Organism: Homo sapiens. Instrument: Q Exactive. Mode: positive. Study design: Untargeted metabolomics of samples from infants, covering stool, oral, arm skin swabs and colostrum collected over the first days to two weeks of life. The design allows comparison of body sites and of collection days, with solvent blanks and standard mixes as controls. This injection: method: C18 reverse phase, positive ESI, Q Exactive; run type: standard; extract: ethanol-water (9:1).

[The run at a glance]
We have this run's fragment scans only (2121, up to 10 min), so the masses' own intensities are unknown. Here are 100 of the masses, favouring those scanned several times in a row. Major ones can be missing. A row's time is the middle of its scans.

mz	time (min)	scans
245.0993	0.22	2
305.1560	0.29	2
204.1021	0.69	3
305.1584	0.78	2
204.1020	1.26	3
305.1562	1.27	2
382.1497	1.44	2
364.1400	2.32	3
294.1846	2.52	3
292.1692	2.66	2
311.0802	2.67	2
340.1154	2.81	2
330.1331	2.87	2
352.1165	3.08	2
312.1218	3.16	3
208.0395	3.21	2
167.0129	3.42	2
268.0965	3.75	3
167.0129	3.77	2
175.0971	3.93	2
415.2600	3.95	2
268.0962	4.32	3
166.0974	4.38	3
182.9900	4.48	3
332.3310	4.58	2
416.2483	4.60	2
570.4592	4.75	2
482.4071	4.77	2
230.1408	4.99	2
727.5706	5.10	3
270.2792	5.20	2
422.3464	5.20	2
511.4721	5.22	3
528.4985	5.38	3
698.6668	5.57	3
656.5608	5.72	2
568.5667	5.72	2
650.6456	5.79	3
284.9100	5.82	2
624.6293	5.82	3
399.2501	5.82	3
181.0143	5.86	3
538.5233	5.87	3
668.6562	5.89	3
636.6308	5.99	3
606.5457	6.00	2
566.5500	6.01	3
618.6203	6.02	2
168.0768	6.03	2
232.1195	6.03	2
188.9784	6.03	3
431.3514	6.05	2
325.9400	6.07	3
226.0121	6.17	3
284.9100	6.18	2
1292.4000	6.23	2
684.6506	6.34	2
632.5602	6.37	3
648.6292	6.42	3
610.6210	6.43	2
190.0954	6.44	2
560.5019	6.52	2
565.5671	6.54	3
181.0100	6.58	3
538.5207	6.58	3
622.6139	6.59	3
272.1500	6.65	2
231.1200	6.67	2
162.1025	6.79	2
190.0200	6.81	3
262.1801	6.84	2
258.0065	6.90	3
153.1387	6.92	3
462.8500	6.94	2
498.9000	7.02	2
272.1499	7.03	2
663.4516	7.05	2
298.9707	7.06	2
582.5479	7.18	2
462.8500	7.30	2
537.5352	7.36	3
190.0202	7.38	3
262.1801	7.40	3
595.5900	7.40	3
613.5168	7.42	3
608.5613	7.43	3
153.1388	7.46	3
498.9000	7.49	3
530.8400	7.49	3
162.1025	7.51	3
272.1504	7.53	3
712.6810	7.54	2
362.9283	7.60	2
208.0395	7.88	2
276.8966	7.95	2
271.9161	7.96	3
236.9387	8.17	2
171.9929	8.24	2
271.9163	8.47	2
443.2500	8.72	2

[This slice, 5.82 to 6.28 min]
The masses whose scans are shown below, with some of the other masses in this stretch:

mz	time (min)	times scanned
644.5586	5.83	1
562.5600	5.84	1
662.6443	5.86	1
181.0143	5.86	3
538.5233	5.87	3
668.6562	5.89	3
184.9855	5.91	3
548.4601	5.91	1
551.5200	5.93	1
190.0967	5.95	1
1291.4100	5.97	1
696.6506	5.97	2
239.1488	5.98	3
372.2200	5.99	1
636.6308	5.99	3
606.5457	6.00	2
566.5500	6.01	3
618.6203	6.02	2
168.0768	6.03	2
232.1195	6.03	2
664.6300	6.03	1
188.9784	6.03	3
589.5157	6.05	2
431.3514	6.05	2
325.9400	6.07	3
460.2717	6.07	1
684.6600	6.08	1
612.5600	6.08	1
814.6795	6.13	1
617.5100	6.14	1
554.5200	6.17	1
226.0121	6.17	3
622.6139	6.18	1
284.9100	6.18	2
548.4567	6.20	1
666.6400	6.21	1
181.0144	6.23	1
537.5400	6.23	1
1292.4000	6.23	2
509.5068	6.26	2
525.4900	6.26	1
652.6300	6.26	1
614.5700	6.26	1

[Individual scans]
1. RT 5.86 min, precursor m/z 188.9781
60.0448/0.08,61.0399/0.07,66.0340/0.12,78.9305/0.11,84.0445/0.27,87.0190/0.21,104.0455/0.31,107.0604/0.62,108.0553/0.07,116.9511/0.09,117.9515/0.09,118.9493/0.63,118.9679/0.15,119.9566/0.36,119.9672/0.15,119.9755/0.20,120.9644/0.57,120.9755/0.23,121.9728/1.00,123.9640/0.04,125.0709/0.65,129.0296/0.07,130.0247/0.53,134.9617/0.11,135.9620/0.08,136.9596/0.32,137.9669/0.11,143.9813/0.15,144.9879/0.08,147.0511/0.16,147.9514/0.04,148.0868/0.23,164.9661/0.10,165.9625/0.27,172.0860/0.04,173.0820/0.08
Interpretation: Reads as inorganic or metal-containing ion. A better scan would help confirm this.

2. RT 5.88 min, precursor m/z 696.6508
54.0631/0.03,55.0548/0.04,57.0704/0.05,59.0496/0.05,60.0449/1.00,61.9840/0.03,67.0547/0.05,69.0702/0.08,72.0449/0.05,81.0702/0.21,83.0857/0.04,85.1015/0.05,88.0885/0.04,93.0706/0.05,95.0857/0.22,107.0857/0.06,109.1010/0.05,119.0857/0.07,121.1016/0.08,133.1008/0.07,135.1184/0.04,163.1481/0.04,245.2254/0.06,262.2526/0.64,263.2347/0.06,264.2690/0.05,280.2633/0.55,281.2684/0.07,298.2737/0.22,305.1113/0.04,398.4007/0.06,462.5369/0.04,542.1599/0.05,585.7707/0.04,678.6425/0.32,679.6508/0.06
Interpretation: Ion C43H86NO5+, likely [M+H]+ of C43H85NO5; structure open. Likely class: Sphingolipids.

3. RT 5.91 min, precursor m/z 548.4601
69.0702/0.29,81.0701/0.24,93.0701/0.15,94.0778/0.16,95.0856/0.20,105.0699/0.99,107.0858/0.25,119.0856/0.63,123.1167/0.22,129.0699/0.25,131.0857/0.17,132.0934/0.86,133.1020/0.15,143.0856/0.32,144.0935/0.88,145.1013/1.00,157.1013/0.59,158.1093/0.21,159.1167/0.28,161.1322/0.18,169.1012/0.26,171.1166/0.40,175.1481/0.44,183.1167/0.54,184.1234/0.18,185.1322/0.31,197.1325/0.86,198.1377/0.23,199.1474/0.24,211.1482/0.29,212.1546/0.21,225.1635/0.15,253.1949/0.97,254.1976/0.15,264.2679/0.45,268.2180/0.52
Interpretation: By mass alone: 171.1166 C13H15+, 157.1013 C12H13+, 145.1013 C11H13+, 119.0856 C9H11+, 105.0699 C8H9+.

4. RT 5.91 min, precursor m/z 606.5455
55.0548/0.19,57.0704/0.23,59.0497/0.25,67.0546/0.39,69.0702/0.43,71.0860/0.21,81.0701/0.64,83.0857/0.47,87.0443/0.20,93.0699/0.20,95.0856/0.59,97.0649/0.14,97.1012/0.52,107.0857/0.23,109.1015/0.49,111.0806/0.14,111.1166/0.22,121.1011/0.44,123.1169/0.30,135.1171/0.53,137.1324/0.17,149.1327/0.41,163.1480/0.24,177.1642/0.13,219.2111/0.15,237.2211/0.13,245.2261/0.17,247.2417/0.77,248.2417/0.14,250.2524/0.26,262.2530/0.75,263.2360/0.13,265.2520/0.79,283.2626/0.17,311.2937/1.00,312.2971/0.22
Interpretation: Assigned product ions: 311.2937 C20H39O2+, 265.2520 C18H33O+. Ion formula C38H72NO4+; adduct and structure open.

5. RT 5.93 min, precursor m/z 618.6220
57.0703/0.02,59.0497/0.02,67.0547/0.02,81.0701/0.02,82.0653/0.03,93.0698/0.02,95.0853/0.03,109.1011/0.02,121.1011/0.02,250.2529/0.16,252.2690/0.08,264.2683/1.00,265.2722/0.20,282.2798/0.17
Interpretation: Assigned ions: 282.2798 C18H36NO+, 264.2683 C18H34N+, 252.2690 C17H34N+, 250.2529 C17H32N+. Ion C41H80NO2+, likely [M+H-H2O]+ of C41H81NO3; structure open. Likely class: Sphingolipids.

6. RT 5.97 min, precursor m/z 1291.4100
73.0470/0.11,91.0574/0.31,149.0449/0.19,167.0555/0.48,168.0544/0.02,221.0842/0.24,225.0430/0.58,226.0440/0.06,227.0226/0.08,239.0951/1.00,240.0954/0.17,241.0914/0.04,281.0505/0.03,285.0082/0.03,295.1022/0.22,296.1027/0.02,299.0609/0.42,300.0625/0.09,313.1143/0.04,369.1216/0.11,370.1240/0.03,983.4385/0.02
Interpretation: Reads as siloxane background ion.

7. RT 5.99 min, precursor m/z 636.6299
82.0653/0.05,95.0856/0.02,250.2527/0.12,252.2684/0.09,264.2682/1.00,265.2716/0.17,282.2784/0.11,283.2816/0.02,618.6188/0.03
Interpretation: Comes out with scan 5, and together they fit one molecule, C41H81NO3, as [M+H-H2O]+ there and [M+H]+ here. Peaks explained: 282.2784 C18H36NO+, 264.2682 C18H34N+, 250.2527 C17H32N+. The fragments point to ceramide: Cer 18:1;O2/23:0, C41H81NO3, [M+H]+.

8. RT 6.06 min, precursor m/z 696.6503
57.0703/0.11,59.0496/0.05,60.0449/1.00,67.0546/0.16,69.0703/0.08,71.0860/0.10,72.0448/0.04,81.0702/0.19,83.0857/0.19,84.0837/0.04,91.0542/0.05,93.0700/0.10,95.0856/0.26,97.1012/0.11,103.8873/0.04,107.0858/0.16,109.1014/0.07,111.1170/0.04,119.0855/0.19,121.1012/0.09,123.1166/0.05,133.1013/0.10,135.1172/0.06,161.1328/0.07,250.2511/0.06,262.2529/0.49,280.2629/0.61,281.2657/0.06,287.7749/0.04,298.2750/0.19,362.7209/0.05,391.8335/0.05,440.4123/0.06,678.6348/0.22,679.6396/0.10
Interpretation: Fragment formulas: 280.2629 C18H34NO+, 262.2529 C18H32N+, 95.0856 C7H11+, 60.0449 C2H6NO+. Ion C43H86NO5+, likely [M+H]+ of C43H85NO5; structure open.

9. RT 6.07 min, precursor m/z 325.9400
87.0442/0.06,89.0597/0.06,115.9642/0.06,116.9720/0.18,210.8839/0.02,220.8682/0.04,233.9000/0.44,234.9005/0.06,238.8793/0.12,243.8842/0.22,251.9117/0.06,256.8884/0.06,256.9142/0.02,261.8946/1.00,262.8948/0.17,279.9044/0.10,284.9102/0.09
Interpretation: Reads as inorganic or metal-containing ion.

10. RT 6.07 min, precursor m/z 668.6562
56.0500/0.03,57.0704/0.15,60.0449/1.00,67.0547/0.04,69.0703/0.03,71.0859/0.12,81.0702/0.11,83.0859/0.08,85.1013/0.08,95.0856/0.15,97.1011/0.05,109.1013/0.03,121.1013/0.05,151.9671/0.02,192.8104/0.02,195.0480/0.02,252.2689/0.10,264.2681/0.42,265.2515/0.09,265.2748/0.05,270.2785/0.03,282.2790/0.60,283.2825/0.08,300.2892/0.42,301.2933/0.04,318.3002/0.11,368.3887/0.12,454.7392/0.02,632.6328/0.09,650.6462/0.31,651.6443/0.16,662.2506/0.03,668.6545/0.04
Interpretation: Neutral losses: H2O to 650.6462. Peaks explained: 300.2892 C18H38NO2+, 282.2790 C18H36NO+, 264.2681 C18H34N+, 60.0449 C2H6NO+. Likely the lipid Cer 42:0;O3 (C42H85NO4, [M+H]+).

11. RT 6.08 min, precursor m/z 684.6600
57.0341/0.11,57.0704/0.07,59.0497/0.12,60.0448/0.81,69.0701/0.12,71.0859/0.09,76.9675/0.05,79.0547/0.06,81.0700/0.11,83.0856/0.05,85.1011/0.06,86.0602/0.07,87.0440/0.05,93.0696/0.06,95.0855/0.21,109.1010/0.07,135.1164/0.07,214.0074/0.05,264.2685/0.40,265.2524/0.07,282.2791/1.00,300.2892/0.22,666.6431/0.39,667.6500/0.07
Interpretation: By mass alone: 95.0855 C7H11+, 69.0701 C5H9+, 60.0448 C2H6NO+, 59.0497 C3H7O+, 57.0341 C3H5O+. Formula candidates: C46H86NO2+, score 0.25.

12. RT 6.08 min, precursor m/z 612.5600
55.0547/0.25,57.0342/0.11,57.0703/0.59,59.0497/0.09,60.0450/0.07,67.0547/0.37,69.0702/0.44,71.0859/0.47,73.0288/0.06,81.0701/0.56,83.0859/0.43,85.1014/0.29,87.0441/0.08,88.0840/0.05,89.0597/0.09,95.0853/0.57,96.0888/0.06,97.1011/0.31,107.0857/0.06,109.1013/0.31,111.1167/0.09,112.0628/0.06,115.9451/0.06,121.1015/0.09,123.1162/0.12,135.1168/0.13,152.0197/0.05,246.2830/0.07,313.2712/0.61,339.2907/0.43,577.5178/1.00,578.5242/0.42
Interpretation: By mass alone: 95.0853 C7H11+, 81.0701 C6H9+, 71.0859 C5H11+, 69.0702 C5H9+, 57.0703 C4H9+.

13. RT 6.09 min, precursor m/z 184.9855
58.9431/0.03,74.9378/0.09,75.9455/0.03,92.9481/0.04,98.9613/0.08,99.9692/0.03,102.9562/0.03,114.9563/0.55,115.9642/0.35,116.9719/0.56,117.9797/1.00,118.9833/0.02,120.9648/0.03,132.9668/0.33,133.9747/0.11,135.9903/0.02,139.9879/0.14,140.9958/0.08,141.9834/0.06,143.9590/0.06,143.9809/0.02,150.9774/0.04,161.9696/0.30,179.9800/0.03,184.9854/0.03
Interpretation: Reads as inorganic or metal-containing ion.

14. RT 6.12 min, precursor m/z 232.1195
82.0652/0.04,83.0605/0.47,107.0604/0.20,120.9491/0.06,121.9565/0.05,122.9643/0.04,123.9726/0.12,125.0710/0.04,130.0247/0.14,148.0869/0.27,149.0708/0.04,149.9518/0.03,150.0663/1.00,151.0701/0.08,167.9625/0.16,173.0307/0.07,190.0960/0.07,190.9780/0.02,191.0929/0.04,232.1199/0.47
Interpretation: Assigned product ions: 150.0663 C7H8N3O+, 83.0605 C4H7N2+. Ion C11H14N5O+, likely [M+H]+ of C11H13N5O; structure open.

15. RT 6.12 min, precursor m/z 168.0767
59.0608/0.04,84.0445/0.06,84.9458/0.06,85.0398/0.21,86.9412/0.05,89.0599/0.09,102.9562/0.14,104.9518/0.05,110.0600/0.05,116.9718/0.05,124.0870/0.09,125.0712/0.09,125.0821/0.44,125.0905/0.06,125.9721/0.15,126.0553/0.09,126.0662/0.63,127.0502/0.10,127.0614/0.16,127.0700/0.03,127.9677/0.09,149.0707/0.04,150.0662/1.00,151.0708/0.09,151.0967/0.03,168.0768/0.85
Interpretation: Neutral losses: H2O to 150.0662, C2H2O to 126.0662. Assigned product ions: 150.0662 C7H8N3O+, 127.0502 C5H7N2O2+, 126.0662 C5H8N3O+, 126.0553 C6H8NO2+, 124.0870 C6H10N3+, 85.0398 C3H5N2O+. Ion C7H10N3O2+, likely [M+H]+ of C7H9N3O2; structure open.

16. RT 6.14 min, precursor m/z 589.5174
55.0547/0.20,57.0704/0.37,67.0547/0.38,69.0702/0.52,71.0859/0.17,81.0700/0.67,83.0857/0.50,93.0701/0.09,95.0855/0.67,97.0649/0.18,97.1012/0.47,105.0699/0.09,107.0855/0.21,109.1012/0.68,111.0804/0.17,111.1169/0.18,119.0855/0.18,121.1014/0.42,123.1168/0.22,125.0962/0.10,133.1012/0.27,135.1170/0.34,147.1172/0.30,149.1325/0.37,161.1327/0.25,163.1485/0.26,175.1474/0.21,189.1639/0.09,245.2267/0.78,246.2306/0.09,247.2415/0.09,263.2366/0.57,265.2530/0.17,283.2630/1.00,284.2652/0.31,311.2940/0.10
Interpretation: Assigned ions: 283.2630 C18H35O2+, 263.2366 C18H31O+, 245.2267 C18H29+, 109.1012 C8H13+, 95.0855 C7H11+, 81.0700 C6H9+. Ion formula probably C38H69O4+.

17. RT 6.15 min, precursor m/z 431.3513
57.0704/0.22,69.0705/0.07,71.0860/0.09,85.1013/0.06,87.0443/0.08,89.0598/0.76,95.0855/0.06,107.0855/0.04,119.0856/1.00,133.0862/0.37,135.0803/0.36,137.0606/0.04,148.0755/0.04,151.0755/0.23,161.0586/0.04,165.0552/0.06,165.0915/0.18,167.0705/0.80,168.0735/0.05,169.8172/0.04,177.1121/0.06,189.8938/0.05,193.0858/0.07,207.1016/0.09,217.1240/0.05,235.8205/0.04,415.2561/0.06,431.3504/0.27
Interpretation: Assigned ions: 167.0705 C9H11O3+, 151.0755 C9H11O2+, 135.0803 C9H11O+, 119.0856 C9H11+. Ion C28H47O3+, likely [M+H]+ of C28H46O3; structure open.
Ranked candidates for C28H46O3 [M+H]+:
- 0.14 CC(=CCC1=C(O)C(C)=C(C)C(=O)C1=O)CCCC(C)CCCC(C)CCCC(C)C
- 0.06 COC1=CC(=O)C(C)=C(CC=C(C)CCCC(C)CCCC(C)CCCC(C)C)C1=O (in silico)
- 0.04 COC1=C(CC=C(C)CCCC(C)CCCC(C)CCCC(C)C)C(=O)C(C)=CC1=O
- 0.76 not listed

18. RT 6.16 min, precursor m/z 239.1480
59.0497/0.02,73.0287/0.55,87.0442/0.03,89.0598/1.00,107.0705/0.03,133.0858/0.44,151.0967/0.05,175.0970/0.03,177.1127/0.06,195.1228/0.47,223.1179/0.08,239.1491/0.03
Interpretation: Assigned product ions: 89.0598 C4H9O2+, 73.0287 C3H5O2+. [M+H]+ of C10H22O6, probably pentaethylene glycol, OCCOCCOCCOCCOCCO. Likely class: Organooxygen compounds.
Ranked candidates for C10H22O6 [M+H]+:
- 0.88 pentaethylene glycol, OCCOCCOCCOCCOCCO
- 0.12 not listed

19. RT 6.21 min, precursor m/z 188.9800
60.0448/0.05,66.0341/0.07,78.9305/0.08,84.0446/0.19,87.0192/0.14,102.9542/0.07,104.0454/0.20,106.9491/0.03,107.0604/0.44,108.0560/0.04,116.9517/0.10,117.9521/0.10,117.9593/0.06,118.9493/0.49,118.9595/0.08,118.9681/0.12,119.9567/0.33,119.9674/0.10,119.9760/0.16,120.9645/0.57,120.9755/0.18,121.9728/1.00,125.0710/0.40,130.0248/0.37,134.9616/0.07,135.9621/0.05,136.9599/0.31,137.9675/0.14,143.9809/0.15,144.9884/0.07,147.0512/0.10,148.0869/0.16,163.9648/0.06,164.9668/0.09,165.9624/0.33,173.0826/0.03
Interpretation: Reads as inorganic or metal-containing ion.

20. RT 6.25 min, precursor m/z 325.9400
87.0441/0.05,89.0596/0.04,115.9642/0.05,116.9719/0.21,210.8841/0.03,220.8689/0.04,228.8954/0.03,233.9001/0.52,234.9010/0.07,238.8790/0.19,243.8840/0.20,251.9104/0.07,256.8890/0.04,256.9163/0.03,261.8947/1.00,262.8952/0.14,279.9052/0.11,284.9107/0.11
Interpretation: Reads as inorganic or metal-containing ion.

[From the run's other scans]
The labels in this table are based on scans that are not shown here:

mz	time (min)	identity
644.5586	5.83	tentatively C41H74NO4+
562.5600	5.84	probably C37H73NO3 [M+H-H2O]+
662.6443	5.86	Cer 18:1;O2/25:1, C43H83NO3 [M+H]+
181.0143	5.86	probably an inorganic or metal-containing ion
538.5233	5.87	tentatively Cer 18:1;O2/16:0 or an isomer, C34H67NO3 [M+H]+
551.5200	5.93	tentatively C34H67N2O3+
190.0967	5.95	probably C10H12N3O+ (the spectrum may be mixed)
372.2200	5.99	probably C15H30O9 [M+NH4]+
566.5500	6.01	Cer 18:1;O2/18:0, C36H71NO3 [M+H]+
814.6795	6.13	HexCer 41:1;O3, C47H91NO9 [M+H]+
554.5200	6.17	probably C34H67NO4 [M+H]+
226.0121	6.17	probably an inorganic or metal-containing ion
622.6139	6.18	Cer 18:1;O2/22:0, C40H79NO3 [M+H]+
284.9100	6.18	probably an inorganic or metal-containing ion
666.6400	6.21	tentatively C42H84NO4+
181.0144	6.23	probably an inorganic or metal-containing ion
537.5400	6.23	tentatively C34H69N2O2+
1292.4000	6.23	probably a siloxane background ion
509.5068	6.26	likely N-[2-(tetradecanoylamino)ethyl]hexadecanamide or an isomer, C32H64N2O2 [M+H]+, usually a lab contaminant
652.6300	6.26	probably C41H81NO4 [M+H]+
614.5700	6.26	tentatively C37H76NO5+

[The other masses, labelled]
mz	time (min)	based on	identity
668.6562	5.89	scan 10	likely Cer 42:0;O3, C42H85NO4 [M+H]+
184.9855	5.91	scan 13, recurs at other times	probably an inorganic or metal-containing ion (perhaps background, or a peak's tail)
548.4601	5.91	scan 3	unassigned
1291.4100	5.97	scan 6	probably a siloxane background ion
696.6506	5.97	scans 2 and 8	probably C43H85NO5 [M+H]+
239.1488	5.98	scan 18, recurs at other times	likely pentaethylene glycol, C10H22O6 [M+H]+, usually a lab contaminant (perhaps background, or a peak's tail)
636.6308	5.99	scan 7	Cer 18:1;O2/23:0, C41H81NO3 [M+H]+
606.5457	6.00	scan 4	C38H72NO4+
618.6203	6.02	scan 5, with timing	probably [M+H-H2O]+ of the molecule that gives 636.6308 (Cer 18:1;O2/23:0)
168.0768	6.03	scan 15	probably C7H9N3O2 [M+H]+
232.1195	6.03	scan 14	probably C11H13N5O [M+H]+
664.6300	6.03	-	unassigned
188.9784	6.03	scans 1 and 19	probably an inorganic or metal-containing ion
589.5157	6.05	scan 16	tentatively C38H69O4+
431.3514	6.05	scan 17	probably C28H46O3 [M+H]+
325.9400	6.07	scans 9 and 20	probably an inorganic or metal-containing ion
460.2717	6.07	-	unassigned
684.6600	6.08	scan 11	unassigned
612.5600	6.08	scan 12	unassigned
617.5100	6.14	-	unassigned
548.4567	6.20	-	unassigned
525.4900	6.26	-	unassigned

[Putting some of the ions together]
- At 5.99 min, 2 masses probably come from one molecule, Cer 18:1;O2/23:0 (C41H81NO3): 636.6308 [M+H]+ and 618.6203 [M+H-H2O]+.